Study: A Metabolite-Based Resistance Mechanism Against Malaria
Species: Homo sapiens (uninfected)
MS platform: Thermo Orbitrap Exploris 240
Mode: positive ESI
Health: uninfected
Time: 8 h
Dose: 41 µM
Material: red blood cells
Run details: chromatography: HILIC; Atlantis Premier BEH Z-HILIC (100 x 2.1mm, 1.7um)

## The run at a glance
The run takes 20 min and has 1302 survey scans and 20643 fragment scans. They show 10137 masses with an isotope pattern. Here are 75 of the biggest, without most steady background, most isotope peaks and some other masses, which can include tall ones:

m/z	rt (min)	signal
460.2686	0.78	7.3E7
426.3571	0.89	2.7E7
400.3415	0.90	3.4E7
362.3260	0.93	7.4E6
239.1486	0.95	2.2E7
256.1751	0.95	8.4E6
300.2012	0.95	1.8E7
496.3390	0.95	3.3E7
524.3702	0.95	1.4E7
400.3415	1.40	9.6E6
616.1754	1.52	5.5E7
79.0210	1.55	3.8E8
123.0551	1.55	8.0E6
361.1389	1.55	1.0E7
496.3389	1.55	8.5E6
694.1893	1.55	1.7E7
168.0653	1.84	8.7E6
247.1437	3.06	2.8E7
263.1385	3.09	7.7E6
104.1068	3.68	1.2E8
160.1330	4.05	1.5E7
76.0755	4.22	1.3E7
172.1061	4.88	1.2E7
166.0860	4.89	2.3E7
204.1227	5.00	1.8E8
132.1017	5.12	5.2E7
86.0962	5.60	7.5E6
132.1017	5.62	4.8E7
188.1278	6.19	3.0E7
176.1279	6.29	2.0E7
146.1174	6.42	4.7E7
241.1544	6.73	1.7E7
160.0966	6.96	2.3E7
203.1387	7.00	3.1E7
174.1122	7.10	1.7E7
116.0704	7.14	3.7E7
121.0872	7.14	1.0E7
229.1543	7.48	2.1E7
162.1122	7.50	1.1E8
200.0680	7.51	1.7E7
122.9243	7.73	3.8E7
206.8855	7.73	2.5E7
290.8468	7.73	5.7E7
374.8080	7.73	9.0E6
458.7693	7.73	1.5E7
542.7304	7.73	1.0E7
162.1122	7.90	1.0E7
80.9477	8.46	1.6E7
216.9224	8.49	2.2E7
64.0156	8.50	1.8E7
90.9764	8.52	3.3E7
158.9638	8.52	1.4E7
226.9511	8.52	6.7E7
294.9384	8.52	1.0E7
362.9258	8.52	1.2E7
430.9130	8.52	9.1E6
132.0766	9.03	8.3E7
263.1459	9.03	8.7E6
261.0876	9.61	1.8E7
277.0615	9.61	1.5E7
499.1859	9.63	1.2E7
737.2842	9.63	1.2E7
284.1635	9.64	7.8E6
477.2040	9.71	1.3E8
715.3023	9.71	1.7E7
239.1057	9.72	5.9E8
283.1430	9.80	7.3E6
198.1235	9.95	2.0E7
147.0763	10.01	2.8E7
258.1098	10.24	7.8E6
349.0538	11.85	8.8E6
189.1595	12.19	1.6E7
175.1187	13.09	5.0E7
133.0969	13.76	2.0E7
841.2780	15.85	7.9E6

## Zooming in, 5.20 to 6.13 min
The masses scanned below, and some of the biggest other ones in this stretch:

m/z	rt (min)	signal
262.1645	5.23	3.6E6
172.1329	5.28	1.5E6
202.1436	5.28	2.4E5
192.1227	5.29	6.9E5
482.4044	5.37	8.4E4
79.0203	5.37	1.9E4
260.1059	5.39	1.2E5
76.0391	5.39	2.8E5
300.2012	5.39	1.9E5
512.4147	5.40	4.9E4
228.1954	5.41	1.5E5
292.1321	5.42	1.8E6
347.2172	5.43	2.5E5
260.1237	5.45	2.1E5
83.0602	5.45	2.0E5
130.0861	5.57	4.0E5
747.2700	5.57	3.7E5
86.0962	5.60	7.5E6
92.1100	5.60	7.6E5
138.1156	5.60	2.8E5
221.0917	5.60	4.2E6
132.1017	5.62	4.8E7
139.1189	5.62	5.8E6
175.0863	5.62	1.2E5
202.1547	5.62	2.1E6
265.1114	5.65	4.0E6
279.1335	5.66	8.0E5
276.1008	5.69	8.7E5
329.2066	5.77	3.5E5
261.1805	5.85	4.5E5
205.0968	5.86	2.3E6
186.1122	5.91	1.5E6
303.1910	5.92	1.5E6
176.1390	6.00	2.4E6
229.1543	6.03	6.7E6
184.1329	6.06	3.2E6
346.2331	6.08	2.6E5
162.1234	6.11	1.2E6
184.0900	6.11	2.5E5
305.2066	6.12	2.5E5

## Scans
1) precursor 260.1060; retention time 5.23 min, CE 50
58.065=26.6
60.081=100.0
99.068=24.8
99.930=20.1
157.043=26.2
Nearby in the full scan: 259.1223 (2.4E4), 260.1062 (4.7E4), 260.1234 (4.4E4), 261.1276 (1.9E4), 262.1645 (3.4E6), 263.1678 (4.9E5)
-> Best ion formula, uncertain: C10H18N3O3S+. (p = 0.80).
Fragment ions:
  m/z 157.043 C6H9N2OS+
  m/z 60.081 C3H10N+
  m/z 58.065 C3H8N+

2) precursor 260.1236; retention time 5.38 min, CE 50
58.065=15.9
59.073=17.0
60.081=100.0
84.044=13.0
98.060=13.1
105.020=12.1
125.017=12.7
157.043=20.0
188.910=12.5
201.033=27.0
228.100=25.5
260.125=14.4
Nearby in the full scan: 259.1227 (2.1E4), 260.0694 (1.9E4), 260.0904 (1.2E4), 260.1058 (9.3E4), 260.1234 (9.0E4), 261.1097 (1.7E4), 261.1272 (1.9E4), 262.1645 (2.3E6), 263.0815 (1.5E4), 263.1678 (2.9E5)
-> Low-mass fragments fit 98.060 C5H8NO+, 84.044 C4H6NO+, 60.081 C3H10N+, 58.065 C3H8N+. Candidate ion formulas, none certain: C10H18N3O5+ 0.47. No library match. The spectrum may be mixed.

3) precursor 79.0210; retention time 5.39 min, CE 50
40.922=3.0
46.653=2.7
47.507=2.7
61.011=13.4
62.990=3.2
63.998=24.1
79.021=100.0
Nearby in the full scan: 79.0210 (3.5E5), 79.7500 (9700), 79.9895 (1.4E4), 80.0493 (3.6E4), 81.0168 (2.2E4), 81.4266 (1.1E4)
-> Dimethyl sulfoxide, C[S+](C)[O-]; C2H6OS, [M+H]+. No standard was run. (p = 0.90).
Fragment ions:
  m/z 79.021 C2H7OS+ precursor
  m/z 62.990 CH3OS+
  m/z 61.011 C2H5S+
Chance of each structure for C2H6OS [M+H]+:
  0.90 Dimethyl sulfoxide, C[S+](C)[O-]
  0.10 something else

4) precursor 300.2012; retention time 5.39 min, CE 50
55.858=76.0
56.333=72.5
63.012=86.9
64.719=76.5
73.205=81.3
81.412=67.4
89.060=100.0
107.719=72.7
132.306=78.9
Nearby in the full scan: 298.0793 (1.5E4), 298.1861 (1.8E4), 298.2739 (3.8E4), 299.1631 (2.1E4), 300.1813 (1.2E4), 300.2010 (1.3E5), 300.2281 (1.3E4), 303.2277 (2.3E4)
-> Best ion formula, uncertain: C12H30NO7+. This ion alone may not settle the call. Some main peaks are unassigned, so the spectrum may be mixed.

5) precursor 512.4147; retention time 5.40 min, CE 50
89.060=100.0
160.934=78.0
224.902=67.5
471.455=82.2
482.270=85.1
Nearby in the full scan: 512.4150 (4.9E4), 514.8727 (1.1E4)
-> Best ion formula, uncertain: C26H58NO8+. A better scan would help confirm this. Some main peaks are unassigned, so the spectrum may be mixed.

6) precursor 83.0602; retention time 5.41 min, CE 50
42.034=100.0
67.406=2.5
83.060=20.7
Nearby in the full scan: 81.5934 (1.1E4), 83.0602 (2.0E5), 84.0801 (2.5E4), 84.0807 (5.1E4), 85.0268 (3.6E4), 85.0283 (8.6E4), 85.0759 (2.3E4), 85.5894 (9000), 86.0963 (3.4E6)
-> Composition C4H7N2+; not identified further. A better scan would help confirm this. (p = 0.97).
Fragment ions:
  m/z 83.060 C4H7N2+ precursor
  m/z 42.034 C2H4N+

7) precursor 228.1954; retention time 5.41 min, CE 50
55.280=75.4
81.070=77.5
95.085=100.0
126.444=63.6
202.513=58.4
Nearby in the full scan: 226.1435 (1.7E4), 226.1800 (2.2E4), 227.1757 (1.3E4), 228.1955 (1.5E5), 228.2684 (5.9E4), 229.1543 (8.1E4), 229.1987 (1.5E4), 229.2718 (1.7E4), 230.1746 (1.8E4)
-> Composition C13H26NO2+; not identified further.

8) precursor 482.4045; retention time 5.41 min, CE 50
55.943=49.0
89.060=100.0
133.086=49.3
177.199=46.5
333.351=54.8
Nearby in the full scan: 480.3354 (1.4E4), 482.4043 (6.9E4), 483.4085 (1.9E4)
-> C25H56NO7+; most likely C25H52O7 as [M+NH4]+. No structure assigned. A better scan would help confirm this. (p = 0.83).
Fragment ions:
  m/z 333.351 C24H45+
Chance of each structure for C25H52O7 [M+NH4]+:
  0.23 CCCCCCCCCCCCCOCCOCCOCCOCCOCCOCCO
  0.04 CC(C)CCCCCCCCCCOCCOCCOCCOCCOCCOCCO
  0.73 something else

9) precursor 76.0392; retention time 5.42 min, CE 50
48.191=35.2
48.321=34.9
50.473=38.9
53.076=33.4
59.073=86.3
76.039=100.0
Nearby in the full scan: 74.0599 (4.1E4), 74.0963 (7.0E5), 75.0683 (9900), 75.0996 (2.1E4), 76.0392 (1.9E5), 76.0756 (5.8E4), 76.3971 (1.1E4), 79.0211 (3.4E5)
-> Composition C2H6NO2+; not identified further. A better scan would help confirm this. Some main peaks are unassigned, so the spectrum may be mixed.

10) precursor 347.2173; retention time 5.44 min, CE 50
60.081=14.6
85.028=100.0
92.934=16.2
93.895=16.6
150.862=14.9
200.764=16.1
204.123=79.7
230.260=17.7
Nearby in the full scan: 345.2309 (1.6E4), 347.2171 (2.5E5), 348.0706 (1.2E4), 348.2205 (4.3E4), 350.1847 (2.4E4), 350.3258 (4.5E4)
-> Composition C16H31N2O6+; not identified further. (p = 0.98).
Fragment ions:
  m/z 204.123 C9H18NO4+
  m/z 85.028 C4H5O2+
  m/z 60.081 C3H10N+

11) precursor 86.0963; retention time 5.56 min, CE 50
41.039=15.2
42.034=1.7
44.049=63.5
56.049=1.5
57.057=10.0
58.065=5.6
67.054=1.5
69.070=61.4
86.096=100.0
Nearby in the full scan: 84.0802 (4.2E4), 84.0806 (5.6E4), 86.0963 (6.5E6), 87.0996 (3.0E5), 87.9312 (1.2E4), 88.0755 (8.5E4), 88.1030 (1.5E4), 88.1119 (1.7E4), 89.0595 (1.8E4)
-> Composition C5H12N+; not identified further. (p = 1.00).
Fragment ions:
  m/z 86.096 C5H12N+ precursor
  m/z 69.070 C5H9+
  m/z 58.065 C3H8N+
  m/z 44.049 C2H6N+
  m/z 41.039 C3H5+

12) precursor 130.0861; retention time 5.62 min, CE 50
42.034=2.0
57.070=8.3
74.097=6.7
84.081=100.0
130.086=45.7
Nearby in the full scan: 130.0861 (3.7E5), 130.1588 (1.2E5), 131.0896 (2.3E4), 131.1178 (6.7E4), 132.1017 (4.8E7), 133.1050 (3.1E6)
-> C6H12NO2+; most likely C6H11NO2 as [M+H]+. No structure assigned. (p = 0.90).
Fragment ions:
  m/z 130.086 C6H12NO2+ precursor
  m/z 84.081 C5H10N+
  m/z 74.097 C4H12N+
  m/z 57.070 C4H9+
Chance of each structure for C6H11NO2 [M+H]+:
  0.10 N-Methyl-L-proline, CN1CCCC1C(=O)O
  0.90 something else

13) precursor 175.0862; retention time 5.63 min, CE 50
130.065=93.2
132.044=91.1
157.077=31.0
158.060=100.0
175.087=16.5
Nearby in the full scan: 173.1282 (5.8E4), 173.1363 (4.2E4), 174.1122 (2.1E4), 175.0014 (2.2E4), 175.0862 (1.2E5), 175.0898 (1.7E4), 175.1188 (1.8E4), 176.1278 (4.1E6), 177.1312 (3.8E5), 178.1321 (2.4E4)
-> Composition C10H11N2O+; not identified further. May be an in-source fragment. (p = 0.99).
Fragment ions:
  m/z 175.087 C10H11N2O+ precursor
  m/z 158.060 C10H8NO+
  m/z 157.077 C10H9N2+
  m/z 132.044 C8H6NO+
  m/z 130.065 C9H8N+

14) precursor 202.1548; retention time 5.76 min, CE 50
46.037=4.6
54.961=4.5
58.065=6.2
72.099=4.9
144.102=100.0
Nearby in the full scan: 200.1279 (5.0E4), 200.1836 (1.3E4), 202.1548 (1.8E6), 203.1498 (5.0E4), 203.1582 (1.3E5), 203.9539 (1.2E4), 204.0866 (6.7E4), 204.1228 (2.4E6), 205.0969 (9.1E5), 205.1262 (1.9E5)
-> Composition C9H20N3O2+; not identified further. (p = 0.93).
Fragment ions:
  m/z 144.102 C7H14NO2+
  m/z 58.065 C3H8N+

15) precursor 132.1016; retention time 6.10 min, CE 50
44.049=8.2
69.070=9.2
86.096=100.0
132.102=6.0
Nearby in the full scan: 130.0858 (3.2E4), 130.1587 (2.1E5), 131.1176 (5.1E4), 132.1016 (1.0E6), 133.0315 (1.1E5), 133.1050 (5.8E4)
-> Tentative: Leucine (C6H13NO2, [M+H]+), CC(C)CC(N)C(=O)O, or a close isomer. The isomer Norleucine (CCCCC(N)C(=O)O) fits about as well.
Fragment ions:
  m/z 132.102 C6H14NO2+ precursor
  m/z 86.096 C5H12N+
  m/z 69.070 C5H9+
  m/z 44.049 C2H6N+

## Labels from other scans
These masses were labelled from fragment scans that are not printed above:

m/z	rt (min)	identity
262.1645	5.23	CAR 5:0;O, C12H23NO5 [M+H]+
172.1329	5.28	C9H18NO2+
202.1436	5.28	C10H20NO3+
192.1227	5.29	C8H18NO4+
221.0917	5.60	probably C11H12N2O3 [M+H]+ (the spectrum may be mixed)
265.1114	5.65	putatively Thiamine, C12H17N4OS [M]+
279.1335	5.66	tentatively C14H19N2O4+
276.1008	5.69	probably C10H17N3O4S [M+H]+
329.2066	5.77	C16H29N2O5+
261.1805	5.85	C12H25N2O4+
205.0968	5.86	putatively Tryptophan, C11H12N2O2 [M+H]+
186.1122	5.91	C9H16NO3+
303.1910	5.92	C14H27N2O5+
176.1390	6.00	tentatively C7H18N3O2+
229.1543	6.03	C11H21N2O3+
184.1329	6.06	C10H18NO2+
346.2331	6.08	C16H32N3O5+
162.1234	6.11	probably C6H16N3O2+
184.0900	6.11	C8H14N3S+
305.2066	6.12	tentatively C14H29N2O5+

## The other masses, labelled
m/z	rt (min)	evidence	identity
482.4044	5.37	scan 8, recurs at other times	probably C25H52O7 [M+NH4]+ (perhaps background, or a peak's tail)
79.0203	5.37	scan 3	Dimethyl sulfoxide, C2H6OS [M+H]+, usually a lab contaminant
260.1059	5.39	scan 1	tentatively C10H18N3O3S+
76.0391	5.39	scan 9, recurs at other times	probably C2H6NO2+ (the spectrum may be mixed) (perhaps background, or a peak's tail)
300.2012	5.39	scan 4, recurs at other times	tentatively C12H30NO7+ (the spectrum may be mixed) (perhaps background, or a peak's tail)
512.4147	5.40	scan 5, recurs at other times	tentatively C26H58NO8+ (the spectrum may be mixed) (perhaps background, or a peak's tail)
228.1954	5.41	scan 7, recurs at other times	probably C13H26NO2+ (perhaps background, or a peak's tail)
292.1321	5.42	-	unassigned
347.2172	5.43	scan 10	C16H31N2O6+
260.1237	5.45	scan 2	unassigned
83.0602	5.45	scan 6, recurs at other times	probably C4H7N2+ (perhaps background, or a peak's tail)
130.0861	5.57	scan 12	probably C6H11NO2 [M+H]+
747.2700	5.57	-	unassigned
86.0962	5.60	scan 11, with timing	C5H12N+, probably an in-source fragment of the molecule that gives 132.1017 (tentatively Leucine or an isomer)
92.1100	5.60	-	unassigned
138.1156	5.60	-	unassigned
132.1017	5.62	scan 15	tentatively Leucine or an isomer, C6H13NO2 [M+H]+
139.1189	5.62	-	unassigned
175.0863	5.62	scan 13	C10H11N2O+
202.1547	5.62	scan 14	C9H20N3O2+

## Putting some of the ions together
- At 5.62 min, 2 masses probably come from one molecule, tentatively Leucine or an isomer (C6H13NO2): 132.1017 [M+H]+ and 86.0962 fragment.